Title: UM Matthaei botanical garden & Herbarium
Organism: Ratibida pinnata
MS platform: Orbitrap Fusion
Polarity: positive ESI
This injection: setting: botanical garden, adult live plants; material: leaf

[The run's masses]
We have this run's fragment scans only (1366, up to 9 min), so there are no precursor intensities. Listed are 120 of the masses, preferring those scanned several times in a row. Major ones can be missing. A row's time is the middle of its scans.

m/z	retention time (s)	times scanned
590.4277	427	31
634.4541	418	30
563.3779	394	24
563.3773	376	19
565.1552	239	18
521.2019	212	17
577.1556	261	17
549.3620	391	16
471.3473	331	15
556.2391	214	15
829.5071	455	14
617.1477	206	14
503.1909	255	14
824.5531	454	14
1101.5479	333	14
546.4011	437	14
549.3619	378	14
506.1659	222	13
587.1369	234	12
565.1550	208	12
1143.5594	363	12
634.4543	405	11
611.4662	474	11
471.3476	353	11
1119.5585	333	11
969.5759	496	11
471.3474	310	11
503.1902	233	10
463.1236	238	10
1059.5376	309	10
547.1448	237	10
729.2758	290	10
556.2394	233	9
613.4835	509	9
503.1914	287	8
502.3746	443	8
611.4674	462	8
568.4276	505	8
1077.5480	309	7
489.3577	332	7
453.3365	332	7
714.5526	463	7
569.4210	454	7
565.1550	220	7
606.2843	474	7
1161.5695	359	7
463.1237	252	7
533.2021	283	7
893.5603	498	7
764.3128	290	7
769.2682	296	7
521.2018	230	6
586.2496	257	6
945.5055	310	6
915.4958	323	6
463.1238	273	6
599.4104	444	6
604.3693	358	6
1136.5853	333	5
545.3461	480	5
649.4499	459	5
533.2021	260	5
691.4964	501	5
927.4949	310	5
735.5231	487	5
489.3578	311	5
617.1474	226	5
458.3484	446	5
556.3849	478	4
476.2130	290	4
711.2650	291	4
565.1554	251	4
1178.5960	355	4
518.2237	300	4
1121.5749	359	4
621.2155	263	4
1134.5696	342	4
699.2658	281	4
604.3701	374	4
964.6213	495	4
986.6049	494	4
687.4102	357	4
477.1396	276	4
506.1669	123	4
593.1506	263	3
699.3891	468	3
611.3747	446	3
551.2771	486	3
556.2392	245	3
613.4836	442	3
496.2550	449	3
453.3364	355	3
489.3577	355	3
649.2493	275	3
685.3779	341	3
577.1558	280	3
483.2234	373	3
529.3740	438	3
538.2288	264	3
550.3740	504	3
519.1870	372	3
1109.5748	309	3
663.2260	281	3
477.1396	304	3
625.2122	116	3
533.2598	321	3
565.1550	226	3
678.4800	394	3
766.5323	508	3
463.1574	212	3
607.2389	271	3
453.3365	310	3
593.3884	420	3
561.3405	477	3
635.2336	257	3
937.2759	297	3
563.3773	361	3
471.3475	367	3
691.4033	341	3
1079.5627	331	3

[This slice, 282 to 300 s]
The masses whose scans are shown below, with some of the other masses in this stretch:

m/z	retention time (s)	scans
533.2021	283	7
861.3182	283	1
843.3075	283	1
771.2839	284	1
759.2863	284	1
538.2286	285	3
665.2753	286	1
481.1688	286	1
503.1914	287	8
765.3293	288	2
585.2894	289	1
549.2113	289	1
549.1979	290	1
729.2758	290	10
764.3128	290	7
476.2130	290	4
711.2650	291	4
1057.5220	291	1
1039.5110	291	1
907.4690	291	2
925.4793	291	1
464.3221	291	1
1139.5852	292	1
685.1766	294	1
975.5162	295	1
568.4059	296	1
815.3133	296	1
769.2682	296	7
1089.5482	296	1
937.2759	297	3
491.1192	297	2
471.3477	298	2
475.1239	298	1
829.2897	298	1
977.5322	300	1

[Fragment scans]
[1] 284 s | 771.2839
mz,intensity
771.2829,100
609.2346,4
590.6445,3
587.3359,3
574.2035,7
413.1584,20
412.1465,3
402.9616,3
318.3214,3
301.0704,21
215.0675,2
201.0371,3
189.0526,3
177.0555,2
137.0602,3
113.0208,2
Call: Ion formula probably C37H48NaO16+. A better scan would help confirm this.
Peak formulas, by exact mass: 771.2829 = precursor | 609.2346 = C33H37O11+ | 412.1465 = C30H20O2+• | 301.0704 = C16H13O6+ | 215.0675 = C11H12NaO3+ | 201.0371 = C6H10NaO6+ | 189.0526 = C9H10NaO3+ | 177.0555 = C10H9O3+ | 137.0602 = C8H9O2+ | 113.0208 = C3H6NaO3+

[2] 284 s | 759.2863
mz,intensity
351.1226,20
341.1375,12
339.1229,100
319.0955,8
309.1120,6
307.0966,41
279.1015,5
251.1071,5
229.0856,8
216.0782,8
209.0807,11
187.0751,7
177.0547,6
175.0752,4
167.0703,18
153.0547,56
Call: Ion formula probably C38H47O16+.
Peak formulas, by exact mass: 351.1226 = C21H19O5+ | 341.1375 = C20H21O5+ | 339.1229 = C20H19O5+ | 309.1120 = C19H17O4+ | 307.0966 = C19H15O4+ | 279.1015 = C18H15O3+ | 251.1071 = C17H15O2+ | 229.0856 = C14H13O3+ | 209.0807 = C11H13O4+ | 187.0751 = C12H11O2+ | 177.0547 = C10H9O3+ | 175.0752 = C11H11O2+ | 167.0703 = C9H11O3+ | 153.0547 = C8H9O3+

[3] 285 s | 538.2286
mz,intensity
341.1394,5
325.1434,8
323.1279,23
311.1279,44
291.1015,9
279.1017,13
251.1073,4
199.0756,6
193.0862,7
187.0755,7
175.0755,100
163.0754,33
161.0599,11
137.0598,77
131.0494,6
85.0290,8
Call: Tentatively COc1cc(C2Oc3c(OC)cc(C=CCO)cc3C2COC2OC(CO)C(O)C(O)C2O)ccc1O or a related isomer (C26H32O11, [M+NH4]+). Class: 2-arylbenzofuran flavonoids.
Peak formulas, by exact mass: 341.1394 = C20H21O5+ (C6H15NO6 lost) | 325.1434 = C20H21O4+ | 311.1279 = C19H19O4+ | 291.1015 = C19H15O3+ | 279.1017 = C18H15O3+ | 251.1073 = C17H15O2+ | 199.0756 = C13H11O2+ | 193.0862 = C11H13O3+ | 187.0755 = C12H11O2+ | 175.0755 = C11H11O2+ | 163.0754 = C10H11O2+ | 161.0599 = C10H9O2+ | 137.0598 = C8H9O2+ | 131.0494 = C9H7O+ | 85.0290 = C4H5O2+

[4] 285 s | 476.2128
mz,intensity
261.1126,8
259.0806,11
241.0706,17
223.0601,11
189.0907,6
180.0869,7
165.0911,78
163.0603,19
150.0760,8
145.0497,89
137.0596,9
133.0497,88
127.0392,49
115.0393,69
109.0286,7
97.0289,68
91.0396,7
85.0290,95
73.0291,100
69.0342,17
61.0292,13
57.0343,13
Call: Ion C21H34NO11+, likely [M+NH4]+ of C21H30O11; structure open. Class: Organooxygen compounds.
Possible structures for C21H30O11 [M+NH4]+ (probability): Gein, C=CCc1ccc(OC2OC(COC3OCC(O)C(O)C3O)C(O)C(O)C2O)c(OC)c1 (44%) | something else (56%)
Peak formulas, by exact mass: 261.1126 = C15H17O4+ | 259.0806 = C11H15O7+ | 241.0706 = C11H13O6+ | 223.0601 = C11H11O5+ | 189.0907 = C12H13O2+ | 180.0869 = C6H14NO5+ | 165.0911 = C10H13O2+ | 163.0603 = C6H11O5+ | 150.0760 = C5H12NO4+ | 145.0497 = C6H9O4+ | 137.0596 = C8H9O2+ | 133.0497 = C5H9O4+ | 127.0392 = C6H7O3+ | 115.0393 = C5H7O3+ | 109.0286 = C6H5O2+ | 97.0289 = C5H5O2+ | 91.0396 = C3H7O3+ | 85.0290 = C4H5O2+ | 73.0291 = C3H5O2+ | 69.0342 = C4H5O+ | 61.0292 = C2H5O2+ | 57.0343 = C3H5O+

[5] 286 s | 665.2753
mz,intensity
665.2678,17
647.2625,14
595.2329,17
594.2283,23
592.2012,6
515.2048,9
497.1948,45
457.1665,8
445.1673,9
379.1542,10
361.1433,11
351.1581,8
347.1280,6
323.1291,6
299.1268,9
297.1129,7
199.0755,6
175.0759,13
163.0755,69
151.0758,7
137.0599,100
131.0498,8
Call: Ion formula probably C31H46NaO14+. This ion alone may not settle the call.
Peak formulas, by exact mass: 594.2283 = C27H39NaO13+• | 445.1673 = C18H30NaO11+ | 361.1433 = C23H21O4+ | 347.1280 = C22H19O4+ | 323.1291 = C20H19O4+ | 299.1268 = C16H20NaO4+ | 297.1129 = C18H17O4+ | 199.0755 = C13H11O2+ | 175.0759 = C11H11O2+ | 163.0755 = C10H11O2+ | 151.0758 = C9H11O2+ | 137.0599 = C8H9O2+ | 131.0498 = C9H7O+

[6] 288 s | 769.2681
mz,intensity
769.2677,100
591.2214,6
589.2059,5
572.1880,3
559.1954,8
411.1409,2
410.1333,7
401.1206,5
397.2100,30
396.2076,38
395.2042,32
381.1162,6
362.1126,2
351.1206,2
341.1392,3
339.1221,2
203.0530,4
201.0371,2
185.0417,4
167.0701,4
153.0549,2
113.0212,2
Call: Ion C37H46NaO16+, likely [M+Na]+ of C37H46O16; structure open.
Peak formulas, by exact mass: 769.2677 = precursor | 589.2059 = C31H34NaO10+ (C6H12O6 lost) | 559.1954 = C30H32NaO9+ | 411.1409 = C21H24NaO7+ | 410.1333 = C21H23NaO7+• | 401.1206 = C19H22NaO8+ | 395.2042 = C19H32NaO7+ | 381.1162 = C16H22NaO9+ | 351.1206 = C19H20NaO5+ | 341.1392 = C20H21O5+ | 339.1221 = C20H19O5+ | 203.0530 = C6H12NaO6+ | 201.0371 = C6H10NaO6+ | 185.0417 = C6H10NaO5+ | 167.0701 = C9H11O3+ | 153.0549 = C8H9O3+ | 113.0212 = C3H6NaO3+

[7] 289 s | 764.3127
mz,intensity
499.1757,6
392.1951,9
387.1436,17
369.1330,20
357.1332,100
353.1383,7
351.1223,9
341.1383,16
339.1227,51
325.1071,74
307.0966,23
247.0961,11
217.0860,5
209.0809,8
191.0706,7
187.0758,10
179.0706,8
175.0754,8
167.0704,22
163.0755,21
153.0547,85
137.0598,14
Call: Ion C37H50NO16+, likely [M+NH4]+ of C37H46O16; structure open. Class: 2-arylbenzofuran flavonoids.
Possible structures for C37H46O16 [M+NH4]+ (probability): COc1cc(C(O)C(CO)Oc2c(OC)cc(C3Oc4c(OC)cc(C=CCO)cc4C3COC3OC(CO)C(O)C(O)C3O)cc2OC)ccc1O (12%) | COc1cc(C(O)C(CO)Oc2c(OC)cc(C3Oc4c(OC)cc(C=CCO)cc4C3CO)cc2OC)ccc1OC1OC(CO)C(O)C(O)C1O (in silico) (3%) | something else (85%)
Peak formulas, by exact mass: 387.1436 = C21H23O7+ | 369.1330 = C21H21O6+ | 357.1332 = C20H21O6+ | 353.1383 = C21H21O5+ | 351.1223 = C21H19O5+ | 341.1383 = C20H21O5+ | 339.1227 = C20H19O5+ | 325.1071 = C19H17O5+ | 307.0966 = C19H15O4+ | 247.0961 = C14H15O4+ | 217.0860 = C13H13O3+ | 209.0809 = C11H13O4+ | 191.0706 = C11H11O3+ | 187.0758 = C12H11O2+ | 179.0706 = C10H11O3+ | 175.0754 = C11H11O2+ | 167.0704 = C9H11O3+ | 163.0755 = C10H11O2+ | 153.0547 = C8H9O3+ | 137.0598 = C8H9O2+

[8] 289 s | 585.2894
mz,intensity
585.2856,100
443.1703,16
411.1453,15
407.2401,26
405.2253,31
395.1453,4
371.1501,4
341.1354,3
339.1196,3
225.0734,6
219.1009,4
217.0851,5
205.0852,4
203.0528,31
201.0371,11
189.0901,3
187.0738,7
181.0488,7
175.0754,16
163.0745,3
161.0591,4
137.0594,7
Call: Ion C27H46NaO12+, likely [M+Na]+ of C27H46O12; structure open. A better scan would help confirm this.
Peak formulas, by exact mass: 585.2856 = precursor | 407.2401 = C21H36NaO6+ (C6H10O6 lost) | 405.2253 = C21H34NaO6+ (C6H12O6 lost) | 225.0734 = C9H14NaO5+ | 219.1009 = C13H15O3+ | 205.0852 = C12H13O3+ | 203.0528 = C6H12NaO6+ | 201.0371 = C6H10NaO6+ | 187.0738 = C10H12NaO2+ | 181.0488 = C9H9O4+ | 175.0754 = C11H11O2+ | 163.0745 = C10H11O2+ | 161.0591 = C10H9O2+ | 137.0594 = C8H9O2+

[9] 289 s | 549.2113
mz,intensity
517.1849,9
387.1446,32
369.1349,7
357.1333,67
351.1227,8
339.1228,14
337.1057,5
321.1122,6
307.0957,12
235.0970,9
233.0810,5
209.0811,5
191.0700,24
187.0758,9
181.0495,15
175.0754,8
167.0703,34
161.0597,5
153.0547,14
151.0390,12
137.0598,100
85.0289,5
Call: Ion formula probably C31H33O9+.
Peak formulas, by exact mass: 517.1849 = C30H29O8+ (CH4O lost) | 387.1446 = C21H23O7+ (C10H10O2 lost) | 369.1349 = C21H21O6+ (C10H12O3 lost) | 357.1333 = C20H21O6+ (C11H12O3 lost) | 351.1227 = C21H19O5+ (C10H14O4 lost) | 339.1228 = C20H19O5+ | 321.1122 = C20H17O4+ | 307.0957 = C19H15O4+ | 235.0970 = C13H15O4+ | 233.0810 = C13H13O4+ | 209.0811 = C11H13O4+ | 191.0700 = C11H11O3+ | 187.0758 = C12H11O2+ | 181.0495 = C9H9O4+ | 175.0754 = C11H11O2+ | 167.0703 = C9H11O3+ | 161.0597 = C10H9O2+ | 153.0547 = C8H9O3+ | 151.0390 = C8H7O3+ | 137.0598 = C8H9O2+ | 85.0289 = C4H5O2+

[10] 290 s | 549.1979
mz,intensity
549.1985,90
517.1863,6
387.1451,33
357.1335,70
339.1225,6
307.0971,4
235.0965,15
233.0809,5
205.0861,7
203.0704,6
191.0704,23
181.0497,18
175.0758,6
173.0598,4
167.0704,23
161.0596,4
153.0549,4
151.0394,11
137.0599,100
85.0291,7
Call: Ion formula C27H33O12+; adduct and structure open. Class: Lignan glycosides.
Peak formulas, by exact mass: 549.1985 = precursor | 387.1451 = C21H23O7+ (C6H10O5 lost) | 357.1335 = C20H21O6+ (C7H12O6 lost) | 339.1225 = C20H19O5+ | 307.0971 = C19H15O4+ | 235.0965 = C13H15O4+ | 233.0809 = C13H13O4+ | 205.0861 = C12H13O3+ | 203.0704 = C12H11O3+ | 191.0704 = C11H11O3+ | 181.0497 = C9H9O4+ | 175.0758 = C11H11O2+ | 173.0598 = C11H9O2+ | 167.0704 = C9H11O3+ | 161.0596 = C10H9O2+ | 153.0549 = C8H9O3+ | 151.0394 = C8H7O3+ | 137.0599 = C8H9O2+ | 85.0291 = C4H5O2+

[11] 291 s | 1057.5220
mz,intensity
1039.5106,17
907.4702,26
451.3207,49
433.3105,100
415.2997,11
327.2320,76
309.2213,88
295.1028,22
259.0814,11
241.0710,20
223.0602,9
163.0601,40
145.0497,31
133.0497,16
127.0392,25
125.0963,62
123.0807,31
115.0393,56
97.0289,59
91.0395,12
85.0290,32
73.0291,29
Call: Ion formula C52H81O22+; adduct and structure open.
Peak formulas, by exact mass: 1039.5106 = C52H79O21+ (H2O lost) | 907.4702 = C47H71O17+ (C5H10O5 lost) | 451.3207 = C30H43O3+ | 433.3105 = C30H41O2+ | 415.2997 = C30H39O+ | 327.2320 = C22H31O2+ | 309.2213 = C22H29O+ | 295.1028 = C11H19O9+ | 259.0814 = C11H15O7+ | 241.0710 = C11H13O6+ | 223.0602 = C11H11O5+ | 163.0601 = C6H11O5+ | 145.0497 = C6H9O4+ | 133.0497 = C5H9O4+ | 127.0392 = C6H7O3+ | 125.0963 = C8H13O+ | 123.0807 = C8H11O+ | 115.0393 = C5H7O3+ | 97.0289 = C5H5O2+ | 91.0395 = C3H7O3+ | 85.0290 = C4H5O2+ | 73.0291 = C3H5O2+

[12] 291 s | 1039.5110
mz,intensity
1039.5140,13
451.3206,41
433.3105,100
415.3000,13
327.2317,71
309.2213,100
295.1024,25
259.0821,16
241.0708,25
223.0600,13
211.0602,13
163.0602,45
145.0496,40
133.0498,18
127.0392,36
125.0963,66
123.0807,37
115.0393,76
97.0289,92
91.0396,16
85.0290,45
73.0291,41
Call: Ion formula probably C52H79O21+.
Peak formulas, by exact mass: 1039.5140 = precursor | 451.3206 = C30H43O3+ | 433.3105 = C30H41O2+ | 415.3000 = C30H39O+ | 327.2317 = C22H31O2+ | 309.2213 = C22H29O+ | 295.1024 = C11H19O9+ | 259.0821 = C11H15O7+ | 241.0708 = C11H13O6+ | 223.0600 = C11H11O5+ | 211.0602 = C10H11O5+ | 163.0602 = C6H11O5+ | 145.0496 = C6H9O4+ | 133.0498 = C5H9O4+ | 127.0392 = C6H7O3+ | 125.0963 = C8H13O+ | 123.0807 = C8H11O+ | 115.0393 = C5H7O3+ | 97.0289 = C5H5O2+ | 91.0396 = C3H7O3+ | 85.0290 = C4H5O2+ | 73.0291 = C3H5O2+

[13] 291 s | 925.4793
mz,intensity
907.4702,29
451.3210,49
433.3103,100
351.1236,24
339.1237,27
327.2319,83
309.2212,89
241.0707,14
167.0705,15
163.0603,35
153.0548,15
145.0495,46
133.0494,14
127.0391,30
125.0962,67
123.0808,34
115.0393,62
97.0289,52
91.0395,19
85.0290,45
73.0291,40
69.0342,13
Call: Ion formula probably C47H73O18+.
Peak formulas, by exact mass: 907.4702 = C47H71O17+ (H2O lost) | 451.3210 = C30H43O3+ | 433.3103 = C30H41O2+ | 351.1236 = C21H19O5+ | 339.1237 = C20H19O5+ | 327.2319 = C22H31O2+ | 309.2212 = C22H29O+ | 241.0707 = C11H13O6+ | 167.0705 = C9H11O3+ | 163.0603 = C6H11O5+ | 153.0548 = C8H9O3+ | 145.0495 = C6H9O4+ | 133.0494 = C5H9O4+ | 127.0391 = C6H7O3+ | 125.0962 = C8H13O+ | 123.0808 = C8H11O+ | 115.0393 = C5H7O3+ | 97.0289 = C5H5O2+ | 91.0395 = C3H7O3+ | 85.0290 = C4H5O2+ | 73.0291 = C3H5O2+ | 69.0342 = C4H5O+

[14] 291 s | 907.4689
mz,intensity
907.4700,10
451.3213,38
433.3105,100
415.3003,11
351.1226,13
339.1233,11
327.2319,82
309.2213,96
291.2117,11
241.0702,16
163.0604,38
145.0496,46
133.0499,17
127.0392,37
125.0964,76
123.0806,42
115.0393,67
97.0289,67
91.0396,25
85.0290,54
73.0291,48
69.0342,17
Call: Ion formula probably C47H71O17+.
Peak formulas, by exact mass: 907.4700 = precursor | 451.3213 = C30H43O3+ | 433.3105 = C30H41O2+ | 415.3003 = C30H39O+ | 351.1226 = C21H19O5+ | 339.1233 = C20H19O5+ | 327.2319 = C22H31O2+ | 309.2213 = C22H29O+ | 291.2117 = C22H27+ | 241.0702 = C11H13O6+ | 163.0604 = C6H11O5+ | 145.0496 = C6H9O4+ | 133.0499 = C5H9O4+ | 127.0392 = C6H7O3+ | 125.0964 = C8H13O+ | 123.0806 = C8H11O+ | 115.0393 = C5H7O3+ | 97.0289 = C5H5O2+ | 91.0396 = C3H7O3+ | 85.0290 = C4H5O2+ | 73.0291 = C3H5O2+ | 69.0342 = C4H5O+

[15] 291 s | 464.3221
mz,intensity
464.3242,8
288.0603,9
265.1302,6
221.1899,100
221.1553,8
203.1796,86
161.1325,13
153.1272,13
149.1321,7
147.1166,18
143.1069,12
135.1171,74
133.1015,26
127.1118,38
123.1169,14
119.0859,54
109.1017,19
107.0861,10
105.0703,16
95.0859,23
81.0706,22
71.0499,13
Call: Ion C23H46NO8+, likely [M+NH4]+ of C23H42O8; structure open.
Peak formulas, by exact mass: 464.3242 = precursor | 221.1899 = C15H25O+ | 203.1796 = C15H23+ | 161.1325 = C12H17+ | 153.1272 = C10H17O+ | 149.1321 = C11H17+ | 147.1166 = C11H15+ | 143.1069 = C8H15O2+ | 135.1171 = C10H15+ | 133.1015 = C10H13+ | 127.1118 = C8H15O+ | 123.1169 = C9H15+ | 119.0859 = C9H11+ | 109.1017 = C8H13+ | 107.0861 = C8H11+ | 105.0703 = C8H9+ | 95.0859 = C7H11+ | 81.0706 = C6H9+ | 71.0499 = C4H7O+

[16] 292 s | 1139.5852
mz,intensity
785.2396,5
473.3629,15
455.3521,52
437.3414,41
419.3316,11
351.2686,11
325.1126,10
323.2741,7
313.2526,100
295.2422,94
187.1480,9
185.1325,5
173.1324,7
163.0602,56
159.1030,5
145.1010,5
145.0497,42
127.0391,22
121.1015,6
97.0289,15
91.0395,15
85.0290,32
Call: Ion formula C54H91O25+; adduct and structure open. Class: Steroids and steroid derivatives.
Peak formulas, by exact mass: 473.3629 = C30H49O4+ | 455.3521 = C30H47O3+ | 437.3414 = C30H45O2+ | 419.3316 = C30H43O+ | 351.2686 = C25H35O+ | 325.1126 = C12H21O10+ | 323.2741 = C24H35+ | 313.2526 = C22H33O+ | 295.2422 = C22H31+ | 187.1480 = C14H19+ | 185.1325 = C14H17+ | 173.1324 = C13H17+ | 163.0602 = C6H11O5+ | 145.1010 = C11H13+ | 145.0497 = C6H9O4+ | 127.0391 = C6H7O3+ | 121.1015 = C9H13+ | 97.0289 = C5H5O2+ | 91.0395 = C3H7O3+ | 85.0290 = C4H5O2+

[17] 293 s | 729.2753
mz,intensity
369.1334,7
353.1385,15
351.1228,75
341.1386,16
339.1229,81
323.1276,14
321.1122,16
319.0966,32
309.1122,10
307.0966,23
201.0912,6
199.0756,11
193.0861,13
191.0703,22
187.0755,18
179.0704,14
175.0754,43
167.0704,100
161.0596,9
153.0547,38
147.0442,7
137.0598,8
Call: Comes out with scan 7, and together they fit one molecule, C37H46O16, as [M+NH4]+ there and [M+H-H2O]+ here. That would make the ion C37H45O15+.
Peak formulas, by exact mass: 369.1334 = C21H21O6+ | 353.1385 = C21H21O5+ | 351.1228 = C21H19O5+ | 341.1386 = C20H21O5+ | 339.1229 = C20H19O5+ | 323.1276 = C20H19O4+ | 321.1122 = C20H17O4+ | 319.0966 = C20H15O4+ | 309.1122 = C19H17O4+ | 307.0966 = C19H15O4+ | 201.0912 = C13H13O2+ | 199.0756 = C13H11O2+ | 193.0861 = C11H13O3+ | 191.0703 = C11H11O3+ | 187.0755 = C12H11O2+ | 179.0704 = C10H11O3+ | 175.0754 = C11H11O2+ | 167.0704 = C9H11O3+ | 161.0596 = C10H9O2+ | 153.0547 = C8H9O3+ | 147.0442 = C9H7O2+ | 137.0598 = C8H9O2+

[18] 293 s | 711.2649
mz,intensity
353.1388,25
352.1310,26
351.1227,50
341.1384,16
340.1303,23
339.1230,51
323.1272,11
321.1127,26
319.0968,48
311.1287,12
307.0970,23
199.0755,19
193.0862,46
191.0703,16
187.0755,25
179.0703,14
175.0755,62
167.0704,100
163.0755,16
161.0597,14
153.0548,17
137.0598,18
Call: Comes out with scan 7, and together they fit one molecule, C37H46O16, as [M+NH4]+ there and [M+H-2H2O]+ here. That would make the ion C37H43O14+.
Peak formulas, by exact mass: 353.1388 = C21H21O5+ | 352.1310 = C21H20O5+• | 351.1227 = C21H19O5+ | 341.1384 = C20H21O5+ | 340.1303 = C20H20O5+• | 339.1230 = C20H19O5+ | 323.1272 = C20H19O4+ | 321.1127 = C20H17O4+ | 319.0968 = C20H15O4+ | 311.1287 = C19H19O4+ | 307.0970 = C19H15O4+ | 199.0755 = C13H11O2+ | 193.0862 = C11H13O3+ | 191.0703 = C11H11O3+ | 187.0755 = C12H11O2+ | 179.0703 = C10H11O3+ | 175.0755 = C11H11O2+ | 167.0704 = C9H11O3+ | 163.0755 = C10H11O2+ | 161.0597 = C10H9O2+ | 153.0548 = C8H9O3+ | 137.0598 = C8H9O2+

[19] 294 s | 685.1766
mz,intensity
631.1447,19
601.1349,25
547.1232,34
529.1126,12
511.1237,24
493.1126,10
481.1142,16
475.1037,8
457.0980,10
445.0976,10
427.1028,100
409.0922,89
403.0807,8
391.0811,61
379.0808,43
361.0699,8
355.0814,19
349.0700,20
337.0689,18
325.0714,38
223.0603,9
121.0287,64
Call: Ion C33H33O16+, likely [M+H]+ of C33H32O16; structure open. Class: Flavonoids.
Peak formulas, by exact mass: 631.1447 = C33H27O13+ (3 H2O lost) | 601.1349 = C32H25O12+ | 547.1232 = C29H23O11+ (C4H10O5 lost) | 511.1237 = C26H23O11+ (C7H10O5 lost) | 493.1126 = C26H21O10+ (C7H12O6 lost) | 481.1142 = C25H21O10+ | 475.1037 = C26H19O9+ | 457.0980 = C19H21O13+ | 445.0976 = C18H21O13+ | 427.1028 = C22H19O9+ | 409.0922 = C22H17O8+ | 403.0807 = C23H15O7+ | 391.0811 = C22H15O7+ | 379.0808 = C21H15O7+ | 361.0699 = C21H13O6+ | 355.0814 = C19H15O7+ | 349.0700 = C20H13O6+ | 325.0714 = C18H13O6+ | 223.0603 = C11H11O5+ | 121.0287 = C7H5O2+

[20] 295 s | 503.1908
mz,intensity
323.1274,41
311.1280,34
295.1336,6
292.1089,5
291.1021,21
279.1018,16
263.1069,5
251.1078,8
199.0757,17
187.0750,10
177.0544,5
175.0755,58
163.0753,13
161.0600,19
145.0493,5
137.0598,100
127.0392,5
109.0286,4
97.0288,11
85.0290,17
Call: Elutes with scan 3, and the two masses fit one molecule, C26H32O11, as [M+NH4]+ there and [M+H-H2O]+ here. The ion is then C26H31O10+.
Peak formulas, by exact mass: 323.1274 = C20H19O4+ (C6H12O6 lost) | 311.1280 = C19H19O4+ (C7H12O6 lost) | 295.1336 = C19H19O3+ | 291.1021 = C19H15O3+ | 279.1018 = C18H15O3+ | 263.1069 = C18H15O2+ | 251.1078 = C17H15O2+ | 199.0757 = C13H11O2+ | 187.0750 = C12H11O2+ | 177.0544 = C10H9O3+ | 175.0755 = C11H11O2+ | 163.0753 = C10H11O2+ | 161.0600 = C10H9O2+ | 145.0493 = C6H9O4+ | 137.0598 = C8H9O2+ | 127.0392 = C6H7O3+ | 109.0286 = C6H5O2+ | 97.0288 = C5H5O2+ | 85.0290 = C4H5O2+

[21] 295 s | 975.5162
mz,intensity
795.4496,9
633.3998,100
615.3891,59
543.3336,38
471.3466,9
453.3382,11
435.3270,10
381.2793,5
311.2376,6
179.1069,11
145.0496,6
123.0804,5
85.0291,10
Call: Ion C48H79O20+, likely [M+H]+ of C48H78O20; structure open.
Peak formulas, by exact mass: 633.3998 = C36H57O9+ | 615.3891 = C36H55O8+ | 543.3336 = C32H47O7+ | 471.3466 = C30H47O4+ | 453.3382 = C30H45O3+ | 435.3270 = C30H43O2+ | 381.2793 = C26H37O2+ | 311.2376 = C22H31O+ | 179.1069 = C11H15O2+ | 145.0496 = C6H9O4+ | 123.0804 = C8H11O+ | 85.0291 = C4H5O2+

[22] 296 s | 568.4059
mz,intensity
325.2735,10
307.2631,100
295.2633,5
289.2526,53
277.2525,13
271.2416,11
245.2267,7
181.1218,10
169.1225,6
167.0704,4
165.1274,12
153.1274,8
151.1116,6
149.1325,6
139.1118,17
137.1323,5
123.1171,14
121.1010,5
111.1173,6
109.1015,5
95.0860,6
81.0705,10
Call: By mass alone: 169.1225 C10H17O2+, 165.1274 C11H17O+, 153.1274 C10H17O+, 151.1116 C10H15O+, 149.1325 C11H17+, 139.1118 C9H15O+, 123.1171 C9H15+, 111.1173 C8H15+, 95.0860 C7H11+, 81.0705 C6H9+.

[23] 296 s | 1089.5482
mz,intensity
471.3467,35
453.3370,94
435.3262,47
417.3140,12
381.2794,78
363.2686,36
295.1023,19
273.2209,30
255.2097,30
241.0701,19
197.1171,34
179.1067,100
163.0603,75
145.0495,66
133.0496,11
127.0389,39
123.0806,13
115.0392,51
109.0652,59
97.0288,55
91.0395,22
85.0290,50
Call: Ion formula C53H85O23+; adduct and structure open.
Peak formulas, by exact mass: 471.3467 = C30H47O4+ | 453.3370 = C30H45O3+ | 435.3262 = C30H43O2+ | 381.2794 = C26H37O2+ | 363.2686 = C26H35O+ | 295.1023 = C11H19O9+ | 273.2209 = C19H29O+ | 241.0701 = C11H13O6+ | 197.1171 = C11H17O3+ | 179.1067 = C11H15O2+ | 163.0603 = C6H11O5+ | 145.0495 = C6H9O4+ | 133.0496 = C5H9O4+ | 127.0389 = C6H7O3+ | 123.0806 = C8H11O+ | 115.0392 = C5H7O3+ | 109.0652 = C7H9O+ | 97.0288 = C5H5O2+ | 91.0395 = C3H7O3+ | 85.0290 = C4H5O2+

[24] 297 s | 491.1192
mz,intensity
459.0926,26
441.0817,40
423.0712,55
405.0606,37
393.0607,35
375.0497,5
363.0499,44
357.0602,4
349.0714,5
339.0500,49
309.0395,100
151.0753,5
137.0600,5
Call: Ion formula probably C23H23O12+. A better scan would help confirm this.
Peak formulas, by exact mass: 459.0926 = C22H19O11+ (CH4O lost) | 441.0817 = C22H17O10+ | 423.0712 = C22H15O9+ | 405.0606 = C22H13O8+ | 393.0607 = C21H13O8+ | 375.0497 = C21H11O7+ | 363.0499 = C20H11O7+ | 357.0602 = C18H13O8+ (C5H10O4 lost) | 349.0714 = C20H13O6+ | 339.0500 = C18H11O7+ (C5H12O5 lost) | 309.0395 = C17H9O6+ (C6H14O6 lost) | 151.0753 = C9H11O2+ | 137.0600 = C8H9O2+

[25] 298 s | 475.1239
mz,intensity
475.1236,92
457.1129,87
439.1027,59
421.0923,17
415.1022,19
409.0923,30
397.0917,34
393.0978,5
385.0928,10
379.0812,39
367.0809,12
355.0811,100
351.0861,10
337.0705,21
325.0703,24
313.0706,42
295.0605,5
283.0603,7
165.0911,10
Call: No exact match. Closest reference: 2'-Hydroxygenistein 8-C-glucoside, O=c1c(-c2ccc(O)cc2O)coc2c(C3OC(CO)C(O)C(O)C3O)c(O)cc(O)c12 ([M+H]+ 449.1078), shifted by +26.0157 (+C2H2). Ion C23H23O11+, neutral C23H22O11. The formula is firmer than the structure.
Peak formulas, by exact mass: 475.1236 = precursor | 457.1129 = C23H21O10+ (H2O lost) | 439.1027 = C23H19O9+ (2 H2O lost) | 421.0923 = C23H17O8+ (3 H2O lost) | 415.1022 = C21H19O9+ (C2H4O2 lost) | 409.0923 = C22H17O8+ | 397.0917 = C21H17O8+ (C2H6O3 lost) | 393.0978 = C22H17O7+ | 385.0928 = C20H17O8+ (C3H6O3 lost) | 379.0812 = C21H15O7+ | 367.0809 = C20H15O7+ (C3H8O4 lost) | 355.0811 = C19H15O7+ (C4H8O4 lost) | 337.0705 = C19H13O6+ (C4H10O5 lost) | 325.0703 = C18H13O6+ (C5H10O5 lost) | 313.0706 = C17H13O6+ (C6H10O5 lost)

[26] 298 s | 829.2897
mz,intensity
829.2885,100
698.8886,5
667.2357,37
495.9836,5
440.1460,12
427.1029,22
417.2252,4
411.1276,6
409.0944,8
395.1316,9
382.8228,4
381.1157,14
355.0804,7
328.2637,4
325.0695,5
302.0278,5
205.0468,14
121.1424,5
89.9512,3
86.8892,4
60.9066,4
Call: Ion C39H50NaO18+, likely [M+Na]+ of C39H50O18; structure open. Class: Lignan glycosides. A better scan would help confirm this.
Possible structures for C39H50O18 [M+Na]+ (probability): COc1cc(C(O)C(COC2OC(CO)C(O)C(O)C2O)Oc2c(OC)cc(C3OCC4C(c5cc(OC)c(O)c(OC)c5)OCC34)cc2OC)cc(OC)c1O (in silico) (8%) | COc1cc(C(OC2OC(CO)C(O)C(O)C2O)C(CO)Oc2c(OC)cc(C3OCC4C(c5cc(OC)c(O)c(OC)c5)OCC34)cc2OC)cc(OC)c1O (in silico) (3%) | something else (89%)
Peak formulas, by exact mass: 829.2885 = precursor | 667.2357 = C33H40NaO13+ (C6H10O5 lost) | 427.1029 = C22H19O9+ | 417.2252 = C22H34NaO6+ | 409.0944 = C13H22NaO13+ | 395.1316 = C17H24NaO9+ | 381.1157 = C16H22NaO9+ | 325.0695 = C16H14NaO6+ | 302.0278 = C11H10O10+• | 205.0468 = C9H10NaO4+

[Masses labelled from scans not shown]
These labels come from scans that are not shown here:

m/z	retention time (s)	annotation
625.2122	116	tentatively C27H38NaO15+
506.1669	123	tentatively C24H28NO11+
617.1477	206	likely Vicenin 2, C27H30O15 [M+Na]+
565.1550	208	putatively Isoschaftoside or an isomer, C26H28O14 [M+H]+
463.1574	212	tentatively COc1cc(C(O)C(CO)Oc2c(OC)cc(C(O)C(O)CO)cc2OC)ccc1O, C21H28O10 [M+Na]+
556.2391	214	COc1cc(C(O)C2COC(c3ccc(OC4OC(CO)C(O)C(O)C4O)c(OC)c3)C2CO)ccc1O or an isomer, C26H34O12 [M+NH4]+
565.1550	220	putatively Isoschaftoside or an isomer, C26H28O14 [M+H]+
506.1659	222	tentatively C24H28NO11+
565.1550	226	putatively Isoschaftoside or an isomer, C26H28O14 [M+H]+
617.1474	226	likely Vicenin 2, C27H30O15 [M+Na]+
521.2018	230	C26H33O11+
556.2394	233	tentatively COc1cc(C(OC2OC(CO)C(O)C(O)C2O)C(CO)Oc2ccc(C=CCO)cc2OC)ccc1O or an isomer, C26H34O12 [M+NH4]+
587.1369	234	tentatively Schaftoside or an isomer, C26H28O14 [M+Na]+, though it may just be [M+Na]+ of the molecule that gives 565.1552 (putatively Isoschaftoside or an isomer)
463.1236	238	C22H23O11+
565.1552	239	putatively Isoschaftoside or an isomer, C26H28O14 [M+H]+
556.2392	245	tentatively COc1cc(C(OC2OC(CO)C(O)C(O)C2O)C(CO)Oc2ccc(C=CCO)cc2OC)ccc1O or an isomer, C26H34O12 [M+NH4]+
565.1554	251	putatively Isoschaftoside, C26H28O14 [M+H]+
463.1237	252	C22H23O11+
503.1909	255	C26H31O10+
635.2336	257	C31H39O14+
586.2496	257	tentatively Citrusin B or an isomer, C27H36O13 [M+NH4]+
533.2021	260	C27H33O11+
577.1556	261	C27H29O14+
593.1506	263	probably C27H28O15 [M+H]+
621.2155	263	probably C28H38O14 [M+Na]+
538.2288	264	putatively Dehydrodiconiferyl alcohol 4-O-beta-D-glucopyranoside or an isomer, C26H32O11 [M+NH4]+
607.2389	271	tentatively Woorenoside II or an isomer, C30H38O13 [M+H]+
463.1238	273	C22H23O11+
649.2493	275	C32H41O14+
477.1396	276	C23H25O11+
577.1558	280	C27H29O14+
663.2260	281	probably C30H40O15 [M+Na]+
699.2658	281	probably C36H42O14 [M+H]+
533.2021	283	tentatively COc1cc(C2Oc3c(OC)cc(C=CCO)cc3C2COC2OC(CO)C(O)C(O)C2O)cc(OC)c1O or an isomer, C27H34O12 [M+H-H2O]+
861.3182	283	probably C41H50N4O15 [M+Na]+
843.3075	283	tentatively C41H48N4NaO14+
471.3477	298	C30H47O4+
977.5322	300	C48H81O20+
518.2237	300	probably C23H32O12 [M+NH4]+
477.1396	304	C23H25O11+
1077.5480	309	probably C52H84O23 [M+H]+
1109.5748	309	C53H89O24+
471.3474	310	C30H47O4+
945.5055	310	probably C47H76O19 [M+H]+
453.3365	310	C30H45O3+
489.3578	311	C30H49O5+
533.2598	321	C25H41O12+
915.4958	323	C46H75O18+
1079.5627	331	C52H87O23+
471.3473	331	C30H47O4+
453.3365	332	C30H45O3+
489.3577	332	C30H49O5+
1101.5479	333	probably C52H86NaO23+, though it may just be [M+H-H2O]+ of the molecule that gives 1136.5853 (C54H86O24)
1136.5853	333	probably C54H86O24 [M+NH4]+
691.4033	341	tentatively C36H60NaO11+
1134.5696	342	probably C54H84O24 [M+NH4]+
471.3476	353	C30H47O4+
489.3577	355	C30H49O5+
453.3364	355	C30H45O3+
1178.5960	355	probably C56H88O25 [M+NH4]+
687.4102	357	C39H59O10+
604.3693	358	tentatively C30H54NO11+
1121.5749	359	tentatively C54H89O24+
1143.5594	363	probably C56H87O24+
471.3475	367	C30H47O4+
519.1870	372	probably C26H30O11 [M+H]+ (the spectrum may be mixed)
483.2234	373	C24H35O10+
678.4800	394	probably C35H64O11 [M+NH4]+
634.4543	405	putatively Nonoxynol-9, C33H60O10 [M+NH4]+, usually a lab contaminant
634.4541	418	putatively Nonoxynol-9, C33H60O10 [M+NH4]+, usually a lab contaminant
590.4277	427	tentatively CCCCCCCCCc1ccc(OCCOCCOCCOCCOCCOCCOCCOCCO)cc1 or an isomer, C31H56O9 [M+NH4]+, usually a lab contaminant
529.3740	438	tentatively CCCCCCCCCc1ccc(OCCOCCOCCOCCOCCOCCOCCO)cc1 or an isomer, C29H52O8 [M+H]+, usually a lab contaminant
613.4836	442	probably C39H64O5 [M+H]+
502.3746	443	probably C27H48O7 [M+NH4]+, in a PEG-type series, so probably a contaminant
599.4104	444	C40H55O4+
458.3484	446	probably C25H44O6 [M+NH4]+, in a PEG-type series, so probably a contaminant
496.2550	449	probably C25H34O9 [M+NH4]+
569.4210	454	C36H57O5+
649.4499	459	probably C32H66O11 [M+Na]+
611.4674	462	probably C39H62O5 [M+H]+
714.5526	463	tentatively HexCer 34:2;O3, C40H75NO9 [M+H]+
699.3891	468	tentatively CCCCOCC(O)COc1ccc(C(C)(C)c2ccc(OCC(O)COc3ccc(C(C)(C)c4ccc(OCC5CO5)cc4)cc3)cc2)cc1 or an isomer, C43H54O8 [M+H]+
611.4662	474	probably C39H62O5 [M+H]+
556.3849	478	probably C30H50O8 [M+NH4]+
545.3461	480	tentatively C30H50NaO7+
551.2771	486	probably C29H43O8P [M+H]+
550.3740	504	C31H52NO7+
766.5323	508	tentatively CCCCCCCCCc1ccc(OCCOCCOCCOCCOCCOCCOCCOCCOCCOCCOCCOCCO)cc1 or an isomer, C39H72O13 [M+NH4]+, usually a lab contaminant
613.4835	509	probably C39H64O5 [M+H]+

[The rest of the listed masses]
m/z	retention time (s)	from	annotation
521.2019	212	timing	probably [M+H-H2O]+ of the molecule that gives 556.2391 (C26H34O12)
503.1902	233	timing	probably [M+H-2H2O]+ of the molecule that gives 556.2394 (C26H34O12)
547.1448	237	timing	probably [M+H-H2O]+ of the molecule that gives 565.1552 (putatively Isoschaftoside or an isomer)
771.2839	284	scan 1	tentatively C37H48NaO16+
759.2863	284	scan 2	tentatively C38H47O16+
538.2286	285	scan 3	tentatively COc1cc(C2Oc3c(OC)cc(C=CCO)cc3C2COC2OC(CO)C(O)C(O)C2O)ccc1O or an isomer, C26H32O11 [M+NH4]+
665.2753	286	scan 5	tentatively C31H46NaO14+
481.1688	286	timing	probably [M+Na]+ of the molecule that gives 476.2130 (C21H30O11)
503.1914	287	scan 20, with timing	probably [M+H-H2O]+ of the molecule that gives 538.2286 (C26H32O11)
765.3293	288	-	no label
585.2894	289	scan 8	probably C27H46O12 [M+Na]+
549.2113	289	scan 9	tentatively C31H33O9+
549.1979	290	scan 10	C27H33O12+
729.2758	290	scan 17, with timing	probably [M+H-H2O]+ of the molecule that gives 764.3128 (C37H46O16)
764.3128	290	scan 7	probably C37H46O16 [M+NH4]+
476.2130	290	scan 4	probably C21H30O11 [M+NH4]+
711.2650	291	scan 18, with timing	probably [M+H-2H2O]+ of the molecule that gives 764.3128 (C37H46O16)
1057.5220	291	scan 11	C52H81O22+
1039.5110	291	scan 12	tentatively C52H79O21+
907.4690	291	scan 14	tentatively C47H71O17+
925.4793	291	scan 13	tentatively C47H73O18+
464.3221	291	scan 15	probably C23H42O8 [M+NH4]+
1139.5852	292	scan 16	C54H91O25+
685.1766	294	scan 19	probably C33H32O16 [M+H]+
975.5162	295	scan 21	probably C48H78O20 [M+H]+
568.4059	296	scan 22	no label
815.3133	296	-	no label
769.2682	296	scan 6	probably C37H46O16 [M+Na]+
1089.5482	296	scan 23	C53H85O23+
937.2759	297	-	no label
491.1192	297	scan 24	tentatively C23H23O12+
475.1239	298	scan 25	probably C23H22O11 [M+H]+
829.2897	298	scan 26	probably C39H50O18 [M+Na]+
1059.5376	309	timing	probably [M+H-H2O]+ of the molecule that gives 1077.5480 (C52H84O23)
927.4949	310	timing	probably [M+H-H2O]+ of the molecule that gives 945.5055 (C47H76O19)
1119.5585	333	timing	probably [M+H]+ of the molecule that gives 1136.5853 (C54H86O24)
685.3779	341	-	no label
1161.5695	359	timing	probably [M+H]+ of the molecule that gives 1178.5960 (C56H88O25)
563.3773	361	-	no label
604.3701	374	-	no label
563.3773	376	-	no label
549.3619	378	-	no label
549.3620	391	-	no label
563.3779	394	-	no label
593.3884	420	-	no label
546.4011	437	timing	probably [M+NH4]+ of the molecule that gives 529.3740 (tentatively CCCCCCCCCc1ccc(OCCOCCOCCOCCOCCOCCOCCO)cc1 or an isomer), usually a lab contaminant
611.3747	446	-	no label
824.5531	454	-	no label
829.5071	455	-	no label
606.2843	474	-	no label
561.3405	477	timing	probably [M+Na]+ of the molecule that gives 556.3849 (C30H50O8)
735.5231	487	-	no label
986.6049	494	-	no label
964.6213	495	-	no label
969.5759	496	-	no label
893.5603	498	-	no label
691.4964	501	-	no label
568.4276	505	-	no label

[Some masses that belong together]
- At 214 s, 2 masses probably come from one molecule, COc1cc(C(O)C2COC(c3ccc(OC4OC(CO)C(O)C(O)C4O)c(OC)c3)C2CO)ccc1O or an isomer (C26H34O12): 556.2391 [M+NH4]+ and 521.2019 [M+H-H2O]+.
- At 233 s, 2 masses probably come from one molecule, tentatively COc1cc(C(OC2OC(CO)C(O)C(O)C2O)C(CO)Oc2ccc(C=CCO)cc2OC)ccc1O or an isomer (C26H34O12): 556.2394 [M+NH4]+ and 503.1902 [M+H-2H2O]+.
- At 239 s, 2 masses probably come from one molecule, putatively Isoschaftoside or an isomer (C26H28O14): 565.1552 [M+H]+ and 547.1448 [M+H-H2O]+.
- At 285 s, 2 masses probably come from one molecule, tentatively COc1cc(C2Oc3c(OC)cc(C=CCO)cc3C2COC2OC(CO)C(O)C(O)C2O)ccc1O or an isomer (C26H32O11): 538.2286 [M+NH4]+ and 503.1914 [M+H-H2O]+.
- At 290 s, 3 masses probably come from one molecule, C37H46O16: 764.3128 [M+NH4]+, 729.2758 [M+H-H2O]+ and 711.2650 [M+H-2H2O]+.
- At 290 s, 2 masses probably come from one molecule, C21H30O11: 476.2130 [M+NH4]+ and 481.1688 [M+Na]+.
- At 309 s, 2 masses probably come from one molecule, C52H84O23: 1077.5480 [M+H]+ and 1059.5376 [M+H-H2O]+.
- At 310 s, 2 masses probably come from one molecule, C47H76O19: 945.5055 [M+H]+ and 927.4949 [M+H-H2O]+.
- At 333 s, 2 masses probably come from one molecule, C54H86O24: 1136.5853 [M+NH4]+ and 1119.5585 [M+H]+.
- At 355 s, 2 masses probably come from one molecule, C56H88O25: 1178.5960 [M+NH4]+ and 1161.5695 [M+H]+.
- At 438 s, 2 masses probably come from one molecule, tentatively CCCCCCCCCc1ccc(OCCOCCOCCOCCOCCOCCOCCO)cc1 or an isomer (C29H52O8), usually a lab contaminant: 529.3740 [M+H]+ and 546.4011 [M+NH4]+.
- At 478 s, 2 masses probably come from one molecule, C30H50O8: 556.3849 [M+NH4]+ and 561.3405 [M+Na]+.